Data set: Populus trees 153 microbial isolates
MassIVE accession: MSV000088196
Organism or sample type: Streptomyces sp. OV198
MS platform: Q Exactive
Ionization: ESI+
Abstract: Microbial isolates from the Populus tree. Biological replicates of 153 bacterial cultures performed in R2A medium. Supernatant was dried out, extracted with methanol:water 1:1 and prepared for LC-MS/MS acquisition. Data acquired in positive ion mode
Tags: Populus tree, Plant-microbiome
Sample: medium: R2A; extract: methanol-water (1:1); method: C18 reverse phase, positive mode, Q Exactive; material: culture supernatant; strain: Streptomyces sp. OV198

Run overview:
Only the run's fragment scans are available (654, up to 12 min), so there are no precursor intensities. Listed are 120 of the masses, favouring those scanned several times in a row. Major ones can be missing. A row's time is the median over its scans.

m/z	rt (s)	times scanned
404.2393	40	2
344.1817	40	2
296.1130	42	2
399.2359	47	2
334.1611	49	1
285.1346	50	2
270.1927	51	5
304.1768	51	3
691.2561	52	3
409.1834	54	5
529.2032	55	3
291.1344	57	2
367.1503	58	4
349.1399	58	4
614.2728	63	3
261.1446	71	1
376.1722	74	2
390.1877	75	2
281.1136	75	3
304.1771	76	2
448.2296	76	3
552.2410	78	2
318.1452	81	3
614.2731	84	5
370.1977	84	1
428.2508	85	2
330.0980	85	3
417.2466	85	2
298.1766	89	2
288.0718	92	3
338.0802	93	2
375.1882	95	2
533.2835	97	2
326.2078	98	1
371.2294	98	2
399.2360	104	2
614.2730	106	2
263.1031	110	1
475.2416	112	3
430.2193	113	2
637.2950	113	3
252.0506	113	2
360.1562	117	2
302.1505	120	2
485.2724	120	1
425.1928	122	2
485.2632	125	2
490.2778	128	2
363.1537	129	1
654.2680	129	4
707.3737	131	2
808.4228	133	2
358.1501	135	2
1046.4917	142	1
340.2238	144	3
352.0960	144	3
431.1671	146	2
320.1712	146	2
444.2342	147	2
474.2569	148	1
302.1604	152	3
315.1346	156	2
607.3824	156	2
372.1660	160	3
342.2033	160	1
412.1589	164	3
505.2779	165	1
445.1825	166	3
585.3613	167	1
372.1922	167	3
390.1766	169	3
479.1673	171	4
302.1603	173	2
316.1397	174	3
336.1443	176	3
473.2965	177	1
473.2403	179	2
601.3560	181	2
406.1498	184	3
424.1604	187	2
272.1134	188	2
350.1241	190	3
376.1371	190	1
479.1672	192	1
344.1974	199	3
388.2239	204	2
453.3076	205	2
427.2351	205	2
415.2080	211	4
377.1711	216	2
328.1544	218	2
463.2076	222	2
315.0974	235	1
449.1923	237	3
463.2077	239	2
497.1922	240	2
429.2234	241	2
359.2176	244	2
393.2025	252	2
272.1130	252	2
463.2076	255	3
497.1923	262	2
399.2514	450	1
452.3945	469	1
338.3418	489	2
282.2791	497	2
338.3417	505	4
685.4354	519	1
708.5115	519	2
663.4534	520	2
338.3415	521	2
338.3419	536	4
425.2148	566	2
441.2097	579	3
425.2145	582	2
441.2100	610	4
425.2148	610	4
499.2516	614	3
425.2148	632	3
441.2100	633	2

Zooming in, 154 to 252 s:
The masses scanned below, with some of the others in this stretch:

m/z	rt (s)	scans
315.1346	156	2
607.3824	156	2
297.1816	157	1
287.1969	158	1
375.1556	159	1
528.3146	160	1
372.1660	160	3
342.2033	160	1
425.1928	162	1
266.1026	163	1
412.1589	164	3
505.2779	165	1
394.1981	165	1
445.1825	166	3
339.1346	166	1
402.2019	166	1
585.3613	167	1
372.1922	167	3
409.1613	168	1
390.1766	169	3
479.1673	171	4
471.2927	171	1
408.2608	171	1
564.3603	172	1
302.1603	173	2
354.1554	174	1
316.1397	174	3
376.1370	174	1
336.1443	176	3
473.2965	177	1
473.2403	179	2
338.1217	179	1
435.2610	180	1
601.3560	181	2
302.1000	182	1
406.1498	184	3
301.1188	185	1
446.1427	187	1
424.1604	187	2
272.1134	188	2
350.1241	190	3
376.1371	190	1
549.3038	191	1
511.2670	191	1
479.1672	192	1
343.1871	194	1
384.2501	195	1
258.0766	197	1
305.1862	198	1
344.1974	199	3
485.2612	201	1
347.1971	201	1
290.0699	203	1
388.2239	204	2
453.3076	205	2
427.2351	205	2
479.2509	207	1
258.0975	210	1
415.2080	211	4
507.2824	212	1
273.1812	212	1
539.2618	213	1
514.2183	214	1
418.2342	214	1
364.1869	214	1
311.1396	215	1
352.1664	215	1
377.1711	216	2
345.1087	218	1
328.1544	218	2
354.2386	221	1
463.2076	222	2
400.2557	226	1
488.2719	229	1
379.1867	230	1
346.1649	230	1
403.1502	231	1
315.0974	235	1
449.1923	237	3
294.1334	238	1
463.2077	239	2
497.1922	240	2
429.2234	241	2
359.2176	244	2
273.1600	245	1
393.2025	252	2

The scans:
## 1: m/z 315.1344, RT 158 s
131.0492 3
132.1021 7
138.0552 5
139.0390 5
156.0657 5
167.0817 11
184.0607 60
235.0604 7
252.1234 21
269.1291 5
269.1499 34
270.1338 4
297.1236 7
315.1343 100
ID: Tentative composition C17H19N2O4+. (p = 0.72).
Peak assignments: m/z 131.0492 C9H7O+ | m/z 138.0552 C7H8NO2+ | m/z 139.0390 C7H7O3+ | m/z 156.0657 C7H10NO3+ | m/z 167.0817 C8H11N2O2+ | m/z 184.0607 C8H10NO4+ | m/z 269.1291 C16H17N2O2+ (CH2O2 lost) | m/z 297.1236 C17H17N2O3+ (H2O lost) | m/z 315.1343 precursor

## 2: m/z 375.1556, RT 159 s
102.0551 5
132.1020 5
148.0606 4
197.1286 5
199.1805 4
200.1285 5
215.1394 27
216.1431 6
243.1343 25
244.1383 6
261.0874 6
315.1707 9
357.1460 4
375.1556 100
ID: Likely formula C19H22N2O6 ([M+H]+, ion C19H23N2O6+). A better scan would help confirm this. (p = 0.71).
Peak assignments: m/z 102.0551 C4H8NO2+ | m/z 132.1020 C6H14NO2+ | m/z 148.0606 C5H10NO4+ | m/z 197.1286 C10H17N2O2+ | m/z 200.1285 C10H18NO3+ | m/z 243.1343 C11H19N2O4+ | m/z 261.0874 C13H13N2O4+ | m/z 357.1460 C19H21N2O5+ (H2O lost) | m/z 375.1556 precursor

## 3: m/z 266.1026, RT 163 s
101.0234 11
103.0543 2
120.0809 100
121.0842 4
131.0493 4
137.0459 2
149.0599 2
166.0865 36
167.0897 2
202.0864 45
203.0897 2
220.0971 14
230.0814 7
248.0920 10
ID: [M+H]+ of C13H15NO5, probably N-succinyl-phenylalanine, O=C(O)CCC(=O)NC(Cc1ccccc1)C(=O)O. (p = 0.74). Class: Carboxylic acids and derivatives.
Peak assignments: m/z 101.0234 C4H5O3+ from *C(=O)CCC(=O)O | m/z 166.0865 C9H12NO2+ from *NC(Cc1ccccc1)C(=O)O | m/z 202.0864 C12H12NO2+ (CH2O2 + H2O lost) | m/z 220.0971 C12H14NO3+ (CH2O2 lost) | m/z 230.0814 C13H12NO3+ (2 H2O lost) | m/z 248.0920 C13H14NO4+ (H2O lost)
Possible structures for C13H15NO5 [M+H]+ (probability): N-succinyl-phenylalanine, O=C(O)CCC(=O)NC(Cc1ccccc1)C(=O)O, p=0.74 | not listed, p=0.26

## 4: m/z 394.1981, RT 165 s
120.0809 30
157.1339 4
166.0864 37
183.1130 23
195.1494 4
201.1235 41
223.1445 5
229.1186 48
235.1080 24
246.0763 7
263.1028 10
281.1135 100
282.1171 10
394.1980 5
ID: [M+H]+ of C19H27N3O6; a weak lead is Leu-Asp-Phe, CC(C)CC(N)C(=O)NC(CC(=O)O)C(=O)NC(Cc1ccccc1)C(=O)O or something close to it. (p = 0.51).
Peak assignments: m/z 166.0864 C9H12NO2+ | m/z 183.1130 C9H15N2O2+ | m/z 195.1494 C11H19N2O+ | m/z 201.1235 C9H17N2O3+ | m/z 223.1445 C12H19N2O2+ | m/z 229.1186 C10H17N2O4+ | m/z 235.1080 C12H15N2O3+ | m/z 246.0763 C13H12NO4+ | m/z 263.1028 C13H15N2O4+ | m/z 281.1135 C13H17N2O5+ | m/z 394.1980 precursor

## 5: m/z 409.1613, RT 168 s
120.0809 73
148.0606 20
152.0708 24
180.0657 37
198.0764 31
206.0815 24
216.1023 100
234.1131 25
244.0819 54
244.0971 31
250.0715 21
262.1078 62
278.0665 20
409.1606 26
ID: [M+H]+ of C19H24N2O8; a weak lead is O=C(O)CCCC(=O)NC(CCC(=O)O)C(=O)NC(Cc1ccccc1)C(=O)O or something close to it. (p = 0.52). Class: Carboxylic acids and derivatives.
Peak assignments: m/z 148.0606 C5H10NO4+ | m/z 152.0708 C8H10NO2+ | m/z 180.0657 C9H10NO3+ | m/z 198.0764 C9H12NO4+ | m/z 206.0815 C11H12NO3+ | m/z 216.1023 C13H14NO2+ | m/z 234.1131 C13H16NO3+ | m/z 244.0819 C10H14NO6+ | m/z 244.0971 C14H14NO3+ | m/z 250.0715 C12H12NO5+ | m/z 262.1078 C14H16NO4+ | m/z 278.0665 C13H12NO6+ | m/z 409.1606 precursor
Possible structures for C19H24N2O8 [M+H]+ (probability): O=C(O)CCCC(=O)NC(CCC(=O)O)C(=O)NC(Cc1ccccc1)C(=O)O, p=0.33 | not listed, p=0.67

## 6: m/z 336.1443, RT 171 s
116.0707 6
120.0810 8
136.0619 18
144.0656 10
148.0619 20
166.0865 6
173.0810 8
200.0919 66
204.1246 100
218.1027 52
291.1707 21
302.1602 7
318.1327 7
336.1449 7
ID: Low-mass fragments fit 148.0619 C6H6N5+, 144.0656 C6H10NO3+, 136.0619 C5H6N5+, 116.0707 C5H10NO2+. Commonly read as 136.0619 (protonated adenine), though other structures fit.

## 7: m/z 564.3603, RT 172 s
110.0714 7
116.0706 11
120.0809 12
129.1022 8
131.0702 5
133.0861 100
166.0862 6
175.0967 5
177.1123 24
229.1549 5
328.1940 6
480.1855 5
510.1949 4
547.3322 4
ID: [M+NH4]+ of C24H50O13, probably dodecaethylene glycol, OCCOCCOCCOCCOCCOCCOCCOCCOCCOCCOCCOCCO. (p = 0.83). Class: Organooxygen compounds.
Peak assignments: m/z 131.0702 C6H11O3+ | m/z 133.0861 C6H13O3+ from *CCOCCOCCO | m/z 166.0862 C9H12NO2+ | m/z 175.0967 C8H15O4+ | m/z 177.1123 C8H17O4+ from *CCOCCOCCOCCO | m/z 547.3322 C24H51O13+ (NH3 lost)
Possible structures for C24H50O13 [M+NH4]+ (probability): dodecaethylene glycol, OCCOCCOCCOCCOCCOCCOCCOCCOCCOCCOCCOCCO, p=0.83 | not listed, p=0.17

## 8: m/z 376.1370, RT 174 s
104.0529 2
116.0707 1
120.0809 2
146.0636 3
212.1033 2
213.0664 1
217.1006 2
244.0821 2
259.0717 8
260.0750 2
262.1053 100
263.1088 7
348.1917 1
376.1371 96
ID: Tentative composition C17H23NNaO7+. (p = 0.67).
Peak assignments: m/z 262.1053 C12H17NNaO4+ | m/z 376.1371 precursor

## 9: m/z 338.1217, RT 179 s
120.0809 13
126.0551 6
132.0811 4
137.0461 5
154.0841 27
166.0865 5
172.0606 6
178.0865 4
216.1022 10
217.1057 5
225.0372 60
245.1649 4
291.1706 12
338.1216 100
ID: Low-mass fragments fit 137.0461 C5H5N4O+, 132.0811 C9H10N+, 126.0551 C6H8NO2+. Ranked ion formulas (unconfirmed): C14H21NNaO7+ 0.11.

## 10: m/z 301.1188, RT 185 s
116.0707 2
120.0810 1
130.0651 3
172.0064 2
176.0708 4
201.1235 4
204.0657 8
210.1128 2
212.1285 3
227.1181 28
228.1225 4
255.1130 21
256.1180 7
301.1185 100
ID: Likely formula C16H16N2O4 ([M+H]+, ion C16H17N2O4+). (p = 0.83).
Peak assignments: m/z 116.0707 C5H10NO2+ | m/z 130.0651 C9H8N+ | m/z 176.0708 C10H10NO2+ | m/z 204.0657 C11H10NO3+ (C5H7NO lost) | m/z 227.1181 C14H15N2O+ (C2H2O3 lost) | m/z 255.1130 C15H15N2O2+ (CH2O2 lost) | m/z 301.1185 precursor

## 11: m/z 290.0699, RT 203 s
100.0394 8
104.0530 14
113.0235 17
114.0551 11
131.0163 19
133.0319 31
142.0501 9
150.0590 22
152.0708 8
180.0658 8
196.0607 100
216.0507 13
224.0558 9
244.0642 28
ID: Likely formula C11H15NO6S ([M+H]+, ion C11H16NO6S+). (p = 0.88). Class: Carboxylic acids and derivatives.
Peak assignments: m/z 100.0394 C4H6NO2+ | m/z 104.0530 C4H10NS+ | m/z 113.0235 C5H5O3+ | m/z 114.0551 C5H8NO2+ | m/z 131.0163 C5H7O2S+ | m/z 133.0319 C5H9O2S+ | m/z 142.0501 C6H8NO3+ | m/z 150.0590 C5H12NO2S+ | m/z 152.0708 C8H10NO2+ | m/z 180.0658 C9H10NO3+ | m/z 196.0607 C9H10NO4+ (C2H6O2S lost) | m/z 216.0507 C8H10NO6+ (C3H6S lost) | m/z 224.0558 C10H10NO5+ | m/z 244.0642 C10H14NO4S+ (CH2O2 lost)

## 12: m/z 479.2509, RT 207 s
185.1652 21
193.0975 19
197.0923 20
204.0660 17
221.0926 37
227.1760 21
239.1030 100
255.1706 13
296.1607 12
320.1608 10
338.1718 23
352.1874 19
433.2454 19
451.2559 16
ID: Losses from the precursor: CO to 451.2559, CH2O2 to 433.2454. Ranked ion formulas (unconfirmed): C23H35N4O7+ 0.29.

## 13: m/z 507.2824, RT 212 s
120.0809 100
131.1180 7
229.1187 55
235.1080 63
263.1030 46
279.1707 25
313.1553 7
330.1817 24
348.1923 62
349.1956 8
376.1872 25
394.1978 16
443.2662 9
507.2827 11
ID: Likely formula C25H38N4O7 ([M+H]+, ion C25H39N4O7+). (p = 1.00). Class: Polypeptides.
Peak assignments: m/z 131.1180 C6H15N2O+ | m/z 229.1187 C10H17N2O4+ | m/z 235.1080 C12H15N2O3+ | m/z 263.1030 C13H15N2O4+ | m/z 279.1707 C15H23N2O3+ | m/z 313.1553 C18H21N2O3+ | m/z 330.1817 C18H24N3O3+ | m/z 348.1923 C18H26N3O4+ | m/z 376.1872 C19H26N3O5+ | m/z 394.1978 C19H28N3O6+ | m/z 443.2662 C24H35N4O4+ (CH2O2 + H2O lost) | m/z 507.2827 precursor

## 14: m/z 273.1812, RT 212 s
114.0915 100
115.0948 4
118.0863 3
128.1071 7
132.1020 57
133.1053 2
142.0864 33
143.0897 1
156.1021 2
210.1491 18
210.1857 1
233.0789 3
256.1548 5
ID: Likely formula C13H24N2O4 ([M+H]+, ion C13H25N2O4+). (p = 0.99). Class: Carboxylic acids and derivatives.
Peak assignments: m/z 114.0915 C6H12NO+ | m/z 128.1071 C7H14NO+ | m/z 132.1020 C6H14NO2+ | m/z 142.0864 C7H12NO2+ | m/z 210.1491 C12H20NO2+ (CH5NO2 lost) | m/z 256.1548 C13H22NO4+ (NH3 lost)

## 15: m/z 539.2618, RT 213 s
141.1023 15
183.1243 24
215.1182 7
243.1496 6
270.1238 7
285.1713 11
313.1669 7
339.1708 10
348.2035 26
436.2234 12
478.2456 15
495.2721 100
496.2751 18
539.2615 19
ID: Likely formula C27H34N6O6 ([M+H]+, ion C27H35N6O6+). (p = 0.95). Class: Carboxylic acids and derivatives.
Peak assignments: m/z 141.1023 C7H13N2O+ | m/z 183.1243 C8H15N4O+ | m/z 215.1182 C13H15N2O+ | m/z 243.1496 C15H19N2O+ | m/z 270.1238 C15H16N3O2+ | m/z 285.1713 C16H21N4O+ | m/z 313.1669 C17H21N4O2+ | m/z 339.1708 C20H23N2O3+ | m/z 348.2035 C17H26N5O3+ | m/z 436.2234 C25H30N3O4+ | m/z 478.2456 C26H32N5O4+ (CH3NO2 lost) | m/z 495.2721 C26H35N6O4+ (CO2 lost) | m/z 539.2615 precursor

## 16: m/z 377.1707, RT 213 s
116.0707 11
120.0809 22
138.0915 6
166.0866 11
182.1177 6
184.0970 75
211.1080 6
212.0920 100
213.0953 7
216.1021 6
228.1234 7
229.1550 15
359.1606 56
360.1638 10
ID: Likely formula C19H24N2O6 ([M+H]+, ion C19H25N2O6+). (p = 0.97). Class: Carboxylic acids and derivatives.
Peak assignments: m/z 116.0707 C5H10NO2+ | m/z 138.0915 C8H12NO+ | m/z 166.0866 C9H12NO2+ | m/z 182.1177 C10H16NO2+ | m/z 184.0970 C9H14NO3+ | m/z 211.1080 C10H15N2O3+ | m/z 212.0920 C10H14NO4+ | m/z 216.1021 C13H14NO2+ | m/z 228.1234 C11H18NO4+ | m/z 229.1550 C11H21N2O3+ | m/z 359.1606 C19H23N2O5+ (H2O lost)
Possible structures for C19H24N2O6 [M+H]+ (probability): O=C(O)CCCC(=O)N1CCCC1C(=O)NC(Cc1ccccc1)C(=O)O (in silico), p=0.16 | not listed, p=0.84

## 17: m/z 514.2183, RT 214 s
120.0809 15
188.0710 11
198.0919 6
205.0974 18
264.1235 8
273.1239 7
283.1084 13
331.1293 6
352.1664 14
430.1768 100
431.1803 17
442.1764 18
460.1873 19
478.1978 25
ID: Likely formula C26H31N3O8 ([M+H]+, ion C26H32N3O8+). (p = 0.94). Class: Carboxylic acids and derivatives.
Peak assignments: m/z 188.0710 C11H10NO2+ | m/z 198.0919 C13H12NO+ | m/z 205.0974 C11H13N2O2+ | m/z 264.1235 C14H18NO4+ | m/z 273.1239 C15H17N2O3+ | m/z 283.1084 C16H15N2O3+ | m/z 331.1293 C17H19N2O5+ | m/z 352.1664 C20H22N3O3+ | m/z 430.1768 C25H24N3O4+ | m/z 442.1764 C26H24N3O4+ | m/z 460.1873 C26H26N3O5+ (3 H2O lost) | m/z 478.1978 C26H28N3O6+ (2 H2O lost)
Possible structures for C26H31N3O8 [M+H]+ (probability): O=C(O)C(Cc1c[nH]c2ccccc12)NC(=O)C(Cc1ccccc1)NCC(=O)C(O)C(O)C(O)CO (in silico), p=0.15 | not listed, p=0.85

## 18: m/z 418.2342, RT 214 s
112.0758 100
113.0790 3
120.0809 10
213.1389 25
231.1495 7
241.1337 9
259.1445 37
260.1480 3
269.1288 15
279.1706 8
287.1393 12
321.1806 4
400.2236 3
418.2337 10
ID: Likely formula C22H31N3O5 ([M+H]+, ion C22H32N3O5+). (p = 0.88). Class: Carboxylic acids and derivatives.
Peak assignments: m/z 112.0758 C6H10NO+ | m/z 213.1389 C14H17N2+ | m/z 231.1495 C14H19N2O+ | m/z 241.1337 C15H17N2O+ | m/z 259.1445 C15H19N2O2+ | m/z 269.1288 C16H17N2O2+ | m/z 279.1706 C15H23N2O3+ | m/z 287.1393 C16H19N2O3+ | m/z 418.2337 precursor

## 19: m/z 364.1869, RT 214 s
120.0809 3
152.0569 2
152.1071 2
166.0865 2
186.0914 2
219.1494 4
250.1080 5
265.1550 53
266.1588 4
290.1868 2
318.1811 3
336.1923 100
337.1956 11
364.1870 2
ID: Likely formula C18H25N3O5 ([M+H]+, ion C18H26N3O5+). (p = 0.86).
Peak assignments: m/z 250.1080 C13H16NO4+ | m/z 265.1550 C14H21N2O3+ (C4H5NO2 lost) | m/z 336.1923 C17H26N3O4+ (CO lost) | m/z 364.1870 precursor

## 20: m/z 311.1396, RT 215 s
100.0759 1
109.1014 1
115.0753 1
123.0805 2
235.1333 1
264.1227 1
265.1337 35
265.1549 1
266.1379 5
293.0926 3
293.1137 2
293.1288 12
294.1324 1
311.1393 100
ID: Likely formula C18H18N2O3 ([M+H]+, ion C18H19N2O3+). (p = 0.80).
Peak assignments: m/z 123.0805 C8H11O+ | m/z 265.1337 C17H17N2O+ (CH2O2 lost) | m/z 293.1288 C18H17N2O2+ (H2O lost) | m/z 311.1393 precursor

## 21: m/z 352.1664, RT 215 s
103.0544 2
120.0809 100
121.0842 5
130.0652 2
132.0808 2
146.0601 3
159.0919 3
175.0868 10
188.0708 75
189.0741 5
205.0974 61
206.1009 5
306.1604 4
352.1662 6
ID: Level 2: H-phe-trp-oh | C20H21N3O3 | [M+H]+ | NC(Cc1ccccc1)C(=O)NC(Cc1c[nH]c2ccccc12)C(=O)O. Compound class: Organic acids and derivatives / Carboxylic acids and derivatives.
Peak assignments: m/z 103.0544 C8H7+ | m/z 130.0652 C9H8N+ indolylmethyl (quinolinium) | m/z 146.0601 C9H8NO+ | m/z 159.0919 C10H11N2+ tryptophan immonium | m/z 175.0868 C10H11N2O+ | m/z 188.0708 C11H10NO2+ from *C(Cc1c[nH]c2ccccc12)C(=O)O | m/z 205.0974 C11H13N2O2+ from *NC(Cc1c[nH]c2ccccc12)C(=O)O | m/z 306.1604 C19H20N3O+ (CH2O2 lost) | m/z 352.1662 precursor

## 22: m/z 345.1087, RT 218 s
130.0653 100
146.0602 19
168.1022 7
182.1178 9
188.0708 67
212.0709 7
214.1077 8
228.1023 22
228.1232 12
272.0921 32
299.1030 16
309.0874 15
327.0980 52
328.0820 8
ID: Likely formula C17H16N2O6 ([M+H]+, ion C17H17N2O6+). (p = 0.96).
Peak assignments: m/z 130.0653 C9H8N+ | m/z 146.0602 C9H8NO+ | m/z 188.0708 C11H10NO2+ | m/z 212.0709 C13H10NO2+ | m/z 228.1023 C14H14NO2+ | m/z 272.0921 C15H14NO4+ (C2H3NO2 lost) | m/z 299.1030 C16H15N2O4+ (CH2O2 lost) | m/z 309.0874 C17H13N2O4+ (2 H2O lost) | m/z 327.0980 C17H15N2O5+ (H2O lost) | m/z 328.0820 C17H14NO6+ (NH3 lost)

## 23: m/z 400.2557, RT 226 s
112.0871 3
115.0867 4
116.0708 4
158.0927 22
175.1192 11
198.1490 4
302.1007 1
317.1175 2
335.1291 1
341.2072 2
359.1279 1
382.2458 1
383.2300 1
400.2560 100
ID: Likely formula C18H33N5O5 ([M+H]+, ion C18H34N5O5+). (p = 0.97). Class: Carboxylic acids and derivatives.
Peak assignments: m/z 112.0871 C5H10N3+ | m/z 115.0867 C5H11N2O+ | m/z 116.0708 C5H10NO2+ | m/z 158.0927 C6H12N3O2+ | m/z 175.1192 C6H15N4O2+ | m/z 198.1490 C11H20NO2+ | m/z 341.2072 C17H29N2O5+ (CH5N3 lost) | m/z 382.2458 C18H32N5O4+ (H2O lost) | m/z 383.2300 C18H31N4O5+ (NH3 lost) | m/z 400.2560 precursor

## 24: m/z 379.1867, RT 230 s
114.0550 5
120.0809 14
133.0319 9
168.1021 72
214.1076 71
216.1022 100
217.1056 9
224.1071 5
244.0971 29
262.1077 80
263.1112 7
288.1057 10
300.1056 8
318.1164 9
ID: Likely formula C19H26N2O6 ([M+H]+, ion C19H27N2O6+). (p = 0.86). Class: Carboxylic acids and derivatives.
Peak assignments: m/z 114.0550 C5H8NO2+ | m/z 168.1021 C9H14NO2+ | m/z 214.1076 C10H16NO4+ | m/z 216.1022 C13H14NO2+ | m/z 244.0971 C14H14NO3+ | m/z 262.1077 C14H16NO4+

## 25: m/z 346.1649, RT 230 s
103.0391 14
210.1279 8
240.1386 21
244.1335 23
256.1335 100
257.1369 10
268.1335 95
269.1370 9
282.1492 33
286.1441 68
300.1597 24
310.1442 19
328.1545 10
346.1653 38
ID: Likely formula C19H23NO5 ([M+H]+, ion C19H24NO5+). (p = 0.89).
Peak assignments: m/z 103.0391 C4H7O3+ | m/z 210.1279 C15H16N+ | m/z 240.1386 C16H18NO+ | m/z 244.1335 C15H18NO2+ | m/z 256.1335 C16H18NO2+ (C3H6O3 lost) | m/z 268.1335 C17H18NO2+ (C2H6O3 lost) | m/z 282.1492 C18H20NO2+ (CH2O2 + H2O lost) | m/z 286.1441 C17H20NO3+ (C2H4O2 lost) | m/z 300.1597 C18H22NO3+ (CH2O2 lost) | m/z 310.1442 C19H20NO3+ (2 H2O lost) | m/z 328.1545 C19H22NO4+ (H2O lost) | m/z 346.1653 precursor

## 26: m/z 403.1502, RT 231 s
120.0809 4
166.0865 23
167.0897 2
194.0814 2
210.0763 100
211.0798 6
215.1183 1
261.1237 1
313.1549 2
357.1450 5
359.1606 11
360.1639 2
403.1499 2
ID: Likely formula C20H22N2O7 ([M+H]+, ion C20H23N2O7+). (p = 0.89). Class: Carboxylic acids and derivatives.
Peak assignments: m/z 166.0865 C9H12NO2+ | m/z 210.0763 C10H12NO4+ | m/z 357.1450 C19H21N2O5+ (CH2O2 lost) | m/z 359.1606 C19H23N2O5+ (CO2 lost) | m/z 403.1499 precursor

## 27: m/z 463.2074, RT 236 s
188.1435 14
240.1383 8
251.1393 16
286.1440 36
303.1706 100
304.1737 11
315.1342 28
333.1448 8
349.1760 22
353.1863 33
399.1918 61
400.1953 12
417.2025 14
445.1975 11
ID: Likely formula C23H30N2O8 ([M+H]+, ion C23H31N2O8+). (p = 0.93). Class: Carboxylic acids and derivatives.
Peak assignments: m/z 188.1435 C13H18N+ | m/z 240.1383 C16H18NO+ | m/z 251.1393 C13H19N2O3+ | m/z 286.1440 C17H20NO3+ | m/z 303.1706 C17H23N2O3+ | m/z 315.1342 C17H19N2O4+ | m/z 333.1448 C17H21N2O5+ | m/z 349.1760 C18H25N2O5+ | m/z 353.1863 C21H25N2O3+ | m/z 399.1918 C22H27N2O5+ (CH2O2 + H2O lost) | m/z 417.2025 C22H29N2O6+ (CH2O2 lost) | m/z 445.1975 C23H29N2O7+ (H2O lost)

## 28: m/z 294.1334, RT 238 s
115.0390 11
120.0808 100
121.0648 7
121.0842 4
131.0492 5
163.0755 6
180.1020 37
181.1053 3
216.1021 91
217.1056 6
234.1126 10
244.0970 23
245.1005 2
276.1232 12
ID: Likely formula C15H19NO5 ([M+H]+, ion C15H20NO5+). (p = 1.00). Class: Carboxylic acids and derivatives.
Peak assignments: m/z 115.0390 C5H7O3+ | m/z 121.0648 C8H9O+ | m/z 131.0492 C9H7O+ | m/z 163.0755 C10H11O2+ | m/z 180.1020 C10H14NO2+ | m/z 216.1021 C13H14NO2+ (C2H6O3 lost) | m/z 234.1126 C13H16NO3+ (C2H4O2 lost) | m/z 244.0970 C14H14NO3+ | m/z 276.1232 C15H18NO4+ (H2O lost)
Possible structures for C15H19NO5 [M+H]+ (probability): COC(=O)C(Cc1ccccc1)NC(=O)CC(C)C(=O)O, p=0.06 | COC(=O)C(Cc1ccccc1)NC(=O)CCCC(=O)O, p=0.05 | COC(=O)C(Cc1ccccc1)NC(=O)C(C)CC(=O)O, p=0.05 | not listed, p=0.84

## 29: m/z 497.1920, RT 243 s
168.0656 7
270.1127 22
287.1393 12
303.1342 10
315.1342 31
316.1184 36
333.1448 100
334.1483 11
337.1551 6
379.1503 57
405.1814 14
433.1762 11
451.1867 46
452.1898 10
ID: Likely formula C26H28N2O8 ([M+H]+, ion C26H29N2O8+). (p = 0.94). Class: Carboxylic acids and derivatives.
Peak assignments: m/z 168.0656 C8H10NO3+ | m/z 270.1127 C16H16NO3+ | m/z 287.1393 C16H19N2O3+ | m/z 303.1342 C16H19N2O4+ | m/z 315.1342 C17H19N2O4+ | m/z 316.1184 C17H18NO5+ | m/z 333.1448 C17H21N2O5+ | m/z 337.1551 C20H21N2O3+ | m/z 379.1503 C18H23N2O7+ | m/z 405.1814 C24H25N2O4+ (C2H4O4 lost) | m/z 433.1762 C25H25N2O5+ (CH2O2 + H2O lost) | m/z 451.1867 C25H27N2O6+ (CH2O2 lost)

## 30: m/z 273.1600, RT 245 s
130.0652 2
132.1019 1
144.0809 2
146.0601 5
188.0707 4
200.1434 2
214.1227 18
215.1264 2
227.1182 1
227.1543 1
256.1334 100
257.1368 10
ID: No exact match. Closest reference: Tryptophan butyl ester, CCCCOC(=O)C(N)Cc1c[nH]c2ccccc12 ([M+H]+ 261.1598), shifted by +12.0000 (+C). So [M+H]+ of C16H20N2O2. The formula is firmer than the structure.
Peak assignments: m/z 130.0652 C9H8N+ | m/z 144.0809 C10H10N+ | m/z 146.0601 C9H8NO+ | m/z 188.0707 C11H10NO2+ (C5H11N lost) | m/z 214.1227 C14H16NO+ (C2H5NO lost) | m/z 256.1334 C16H18NO2+ (NH3 lost)

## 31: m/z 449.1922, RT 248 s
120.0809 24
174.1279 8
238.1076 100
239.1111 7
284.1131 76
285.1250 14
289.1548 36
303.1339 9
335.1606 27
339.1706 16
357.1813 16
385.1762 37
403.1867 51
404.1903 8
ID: Likely formula C22H28N2O8 ([M+H]+, ion C22H29N2O8+). (p = 0.99). Class: Carboxylic acids and derivatives.
Peak assignments: m/z 174.1279 C12H16N+ | m/z 238.1076 C12H16NO4+ | m/z 284.1131 C13H18NO6+ | m/z 289.1548 C16H21N2O3+ | m/z 303.1339 C16H19N2O4+ | m/z 335.1606 C17H23N2O5+ | m/z 339.1706 C20H23N2O3+ | m/z 357.1813 C20H25N2O4+ (C2H4O4 lost) | m/z 385.1762 C21H25N2O5+ (CH2O2 + H2O lost) | m/z 403.1867 C21H27N2O6+ (CH2O2 lost)

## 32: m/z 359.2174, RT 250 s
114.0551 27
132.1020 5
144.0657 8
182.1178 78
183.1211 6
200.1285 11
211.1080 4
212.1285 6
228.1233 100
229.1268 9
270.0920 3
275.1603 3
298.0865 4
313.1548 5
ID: Likely formula C17H30N2O6 ([M+H]+, ion C17H31N2O6+). (p = 0.96). Class: Carboxylic acids and derivatives.
Peak assignments: m/z 114.0551 C5H8NO2+ | m/z 132.1020 C6H14NO2+ | m/z 144.0657 C6H10NO3+ | m/z 182.1178 C10H16NO2+ | m/z 200.1285 C10H18NO3+ | m/z 212.1285 C11H18NO3+ | m/z 228.1233 C11H18NO4+

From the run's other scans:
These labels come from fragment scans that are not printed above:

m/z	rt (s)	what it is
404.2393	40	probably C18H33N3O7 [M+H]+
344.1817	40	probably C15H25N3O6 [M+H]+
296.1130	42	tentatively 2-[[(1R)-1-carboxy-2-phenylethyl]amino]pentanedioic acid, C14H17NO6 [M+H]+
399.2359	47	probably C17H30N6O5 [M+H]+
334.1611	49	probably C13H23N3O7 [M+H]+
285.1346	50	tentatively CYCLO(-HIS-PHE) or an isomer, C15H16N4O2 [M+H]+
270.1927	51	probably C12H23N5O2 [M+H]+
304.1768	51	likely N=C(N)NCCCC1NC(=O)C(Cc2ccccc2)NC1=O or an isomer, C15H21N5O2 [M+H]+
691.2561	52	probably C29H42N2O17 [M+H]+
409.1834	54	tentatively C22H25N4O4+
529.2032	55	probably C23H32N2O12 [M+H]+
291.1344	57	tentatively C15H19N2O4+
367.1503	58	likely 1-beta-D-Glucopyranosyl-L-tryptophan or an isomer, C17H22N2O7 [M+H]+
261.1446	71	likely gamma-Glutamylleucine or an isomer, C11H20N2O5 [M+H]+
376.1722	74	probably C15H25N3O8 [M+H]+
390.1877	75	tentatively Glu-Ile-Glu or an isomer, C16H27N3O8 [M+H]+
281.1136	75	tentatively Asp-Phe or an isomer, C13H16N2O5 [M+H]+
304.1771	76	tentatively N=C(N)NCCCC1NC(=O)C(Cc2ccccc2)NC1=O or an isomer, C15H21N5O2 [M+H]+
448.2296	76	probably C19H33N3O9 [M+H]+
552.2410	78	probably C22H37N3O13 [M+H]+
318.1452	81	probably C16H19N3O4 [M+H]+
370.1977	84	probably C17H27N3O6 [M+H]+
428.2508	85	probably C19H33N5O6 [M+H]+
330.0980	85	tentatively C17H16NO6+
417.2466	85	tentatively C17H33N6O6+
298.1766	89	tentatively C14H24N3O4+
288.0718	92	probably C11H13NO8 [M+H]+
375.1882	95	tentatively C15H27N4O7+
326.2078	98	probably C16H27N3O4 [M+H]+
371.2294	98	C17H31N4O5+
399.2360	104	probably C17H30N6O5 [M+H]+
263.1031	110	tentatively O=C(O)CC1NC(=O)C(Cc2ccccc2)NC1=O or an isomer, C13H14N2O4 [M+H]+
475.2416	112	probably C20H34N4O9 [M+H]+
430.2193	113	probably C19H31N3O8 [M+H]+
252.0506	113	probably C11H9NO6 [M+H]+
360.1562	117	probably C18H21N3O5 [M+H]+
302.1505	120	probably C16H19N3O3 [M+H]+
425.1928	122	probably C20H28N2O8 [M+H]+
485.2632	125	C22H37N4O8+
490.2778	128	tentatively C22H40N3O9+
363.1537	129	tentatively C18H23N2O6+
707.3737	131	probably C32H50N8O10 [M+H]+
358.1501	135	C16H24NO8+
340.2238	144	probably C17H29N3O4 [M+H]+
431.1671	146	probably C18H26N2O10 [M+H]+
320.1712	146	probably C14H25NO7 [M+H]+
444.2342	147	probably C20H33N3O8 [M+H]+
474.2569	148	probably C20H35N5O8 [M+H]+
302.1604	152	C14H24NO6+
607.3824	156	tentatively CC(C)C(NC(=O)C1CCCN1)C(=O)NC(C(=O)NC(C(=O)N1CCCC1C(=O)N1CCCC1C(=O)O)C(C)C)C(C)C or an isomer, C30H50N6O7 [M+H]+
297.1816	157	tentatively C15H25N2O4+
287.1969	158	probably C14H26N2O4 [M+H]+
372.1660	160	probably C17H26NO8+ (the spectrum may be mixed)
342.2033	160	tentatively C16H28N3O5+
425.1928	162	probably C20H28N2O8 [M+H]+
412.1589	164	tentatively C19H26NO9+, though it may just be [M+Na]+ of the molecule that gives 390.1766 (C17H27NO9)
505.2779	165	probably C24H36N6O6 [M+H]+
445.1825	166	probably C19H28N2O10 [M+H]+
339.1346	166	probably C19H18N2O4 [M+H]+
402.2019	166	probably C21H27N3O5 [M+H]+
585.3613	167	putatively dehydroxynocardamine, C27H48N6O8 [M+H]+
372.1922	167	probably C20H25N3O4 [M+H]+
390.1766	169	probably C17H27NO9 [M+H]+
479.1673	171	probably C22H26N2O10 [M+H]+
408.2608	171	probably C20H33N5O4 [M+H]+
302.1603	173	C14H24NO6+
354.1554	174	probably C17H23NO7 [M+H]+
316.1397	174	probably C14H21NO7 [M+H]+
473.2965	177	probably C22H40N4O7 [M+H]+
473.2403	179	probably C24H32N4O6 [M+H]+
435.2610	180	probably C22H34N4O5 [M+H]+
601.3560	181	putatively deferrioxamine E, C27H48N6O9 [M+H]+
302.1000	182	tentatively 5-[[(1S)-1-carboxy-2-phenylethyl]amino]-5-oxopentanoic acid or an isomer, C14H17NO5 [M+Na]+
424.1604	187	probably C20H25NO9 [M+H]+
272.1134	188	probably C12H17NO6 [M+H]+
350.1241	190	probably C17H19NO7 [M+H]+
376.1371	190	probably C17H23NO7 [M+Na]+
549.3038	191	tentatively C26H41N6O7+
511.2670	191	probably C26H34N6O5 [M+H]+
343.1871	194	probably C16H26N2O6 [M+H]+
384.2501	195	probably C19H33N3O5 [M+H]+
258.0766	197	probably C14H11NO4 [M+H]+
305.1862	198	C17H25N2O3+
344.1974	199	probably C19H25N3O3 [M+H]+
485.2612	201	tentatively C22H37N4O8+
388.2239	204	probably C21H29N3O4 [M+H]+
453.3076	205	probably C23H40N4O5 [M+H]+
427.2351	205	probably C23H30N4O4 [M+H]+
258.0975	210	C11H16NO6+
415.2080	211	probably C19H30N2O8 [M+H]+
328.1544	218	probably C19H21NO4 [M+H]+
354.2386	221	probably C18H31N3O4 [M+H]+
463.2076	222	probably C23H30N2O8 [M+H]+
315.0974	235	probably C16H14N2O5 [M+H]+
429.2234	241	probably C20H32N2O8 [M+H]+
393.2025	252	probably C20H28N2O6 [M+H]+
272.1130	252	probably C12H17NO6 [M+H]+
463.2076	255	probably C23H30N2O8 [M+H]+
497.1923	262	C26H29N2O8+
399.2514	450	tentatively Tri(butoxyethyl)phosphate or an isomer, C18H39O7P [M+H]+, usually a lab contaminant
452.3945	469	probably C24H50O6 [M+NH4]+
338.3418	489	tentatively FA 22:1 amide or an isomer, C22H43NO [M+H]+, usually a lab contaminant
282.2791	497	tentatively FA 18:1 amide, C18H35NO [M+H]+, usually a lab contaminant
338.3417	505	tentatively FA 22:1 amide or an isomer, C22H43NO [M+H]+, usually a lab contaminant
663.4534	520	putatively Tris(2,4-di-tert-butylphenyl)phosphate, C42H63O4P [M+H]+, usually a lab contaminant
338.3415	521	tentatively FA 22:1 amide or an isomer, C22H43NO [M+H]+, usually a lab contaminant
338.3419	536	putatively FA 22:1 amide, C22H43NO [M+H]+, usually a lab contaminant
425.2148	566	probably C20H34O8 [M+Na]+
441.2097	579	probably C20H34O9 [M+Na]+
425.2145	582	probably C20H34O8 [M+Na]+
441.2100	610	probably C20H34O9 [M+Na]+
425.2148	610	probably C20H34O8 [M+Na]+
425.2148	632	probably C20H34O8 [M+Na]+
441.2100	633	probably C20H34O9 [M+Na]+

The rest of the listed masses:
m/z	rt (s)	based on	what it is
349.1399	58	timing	probably [M+H-H2O]+ of the molecule that gives 367.1503 (likely 1-beta-D-Glucopyranosyl-L-tryptophan or an isomer)
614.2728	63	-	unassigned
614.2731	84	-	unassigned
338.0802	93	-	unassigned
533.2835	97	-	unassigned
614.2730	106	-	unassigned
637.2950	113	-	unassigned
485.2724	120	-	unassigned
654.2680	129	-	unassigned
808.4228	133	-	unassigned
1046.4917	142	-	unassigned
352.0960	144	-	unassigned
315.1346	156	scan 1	tentatively C17H19N2O4+
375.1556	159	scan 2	probably C19H22N2O6 [M+H]+
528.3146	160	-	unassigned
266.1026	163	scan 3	likely N-succinyl-phenylalanine, C13H15NO5 [M+H]+
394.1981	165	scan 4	tentatively Leu-Asp-Phe or an isomer, C19H27N3O6 [M+H]+
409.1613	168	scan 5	tentatively O=C(O)CCCC(=O)NC(CCC(=O)O)C(=O)NC(Cc1ccccc1)C(=O)O or an isomer, C19H24N2O8 [M+H]+
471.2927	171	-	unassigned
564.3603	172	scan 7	likely dodecaethylene glycol, C24H50O13 [M+NH4]+, usually a lab contaminant
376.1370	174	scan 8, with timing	probably [M+Na]+ of the molecule that gives 354.1554 (C17H23NO7)
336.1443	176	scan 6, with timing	probably [M+H-H2O]+ of the molecule that gives 354.1554 (C17H23NO7)
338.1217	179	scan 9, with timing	probably [M+Na]+ of the molecule that gives 316.1397 (C14H21NO7)
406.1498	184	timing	probably [M+H-H2O]+ of the molecule that gives 424.1604 (C20H25NO9)
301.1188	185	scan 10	probably C16H16N2O4 [M+H]+
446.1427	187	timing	probably [M+Na]+ of the molecule that gives 424.1604 (C20H25NO9)
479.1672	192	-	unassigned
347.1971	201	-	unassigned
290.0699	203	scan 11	probably C11H15NO6S [M+H]+
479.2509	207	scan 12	unassigned
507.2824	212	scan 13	probably C25H38N4O7 [M+H]+
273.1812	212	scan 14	probably C13H24N2O4 [M+H]+
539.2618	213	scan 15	probably C27H34N6O6 [M+H]+
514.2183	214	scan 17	probably C26H31N3O8 [M+H]+
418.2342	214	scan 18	probably C22H31N3O5 [M+H]+
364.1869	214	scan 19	probably C18H25N3O5 [M+H]+
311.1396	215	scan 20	probably C18H18N2O3 [M+H]+
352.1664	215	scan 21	putatively H-phe-trp-oh, C20H21N3O3 [M+H]+
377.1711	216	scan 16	probably C19H24N2O6 [M+H]+
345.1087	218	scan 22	probably C17H16N2O6 [M+H]+
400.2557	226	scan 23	probably C18H33N5O5 [M+H]+
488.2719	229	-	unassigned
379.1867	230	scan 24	probably C19H26N2O6 [M+H]+
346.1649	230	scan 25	probably C19H23NO5 [M+H]+
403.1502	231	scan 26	probably C20H22N2O7 [M+H]+
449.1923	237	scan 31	probably C22H28N2O8 [M+H]+
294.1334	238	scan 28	probably C15H19NO5 [M+H]+
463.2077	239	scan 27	probably C23H30N2O8 [M+H]+
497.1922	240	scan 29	probably C26H28N2O8 [M+H]+
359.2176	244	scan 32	probably C17H30N2O6 [M+H]+
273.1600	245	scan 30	probably C16H20N2O2 [M+H]+
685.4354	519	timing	probably [M+Na]+ of the molecule that gives 663.4534 (putatively Tris(2,4-di-tert-butylphenyl)phosphate), usually a lab contaminant
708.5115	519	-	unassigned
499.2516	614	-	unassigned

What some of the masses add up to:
- At 58 s, 2 masses probably come from one molecule, likely 1-beta-D-Glucopyranosyl-L-tryptophan or an isomer (C17H22N2O7): 367.1503 [M+H]+ and 349.1399 [M+H-H2O]+.
- At 174 s, 3 masses probably come from one molecule, C17H23NO7: 354.1554 [M+H]+, 376.1370 [M+Na]+ and 336.1443 [M+H-H2O]+.
- At 174 s, 2 masses probably come from one molecule, C14H21NO7: 316.1397 [M+H]+ and 338.1217 [M+Na]+.
- At 187 s, 3 masses probably come from one molecule, C20H25NO9: 424.1604 [M+H]+, 446.1427 [M+Na]+ and 406.1498 [M+H-H2O]+.
- At 520 s, 2 masses probably come from one molecule, putatively Tris(2,4-di-tert-butylphenyl)phosphate (C42H63O4P), usually a lab contaminant: 663.4534 [M+H]+ and 685.4354 [M+Na]+.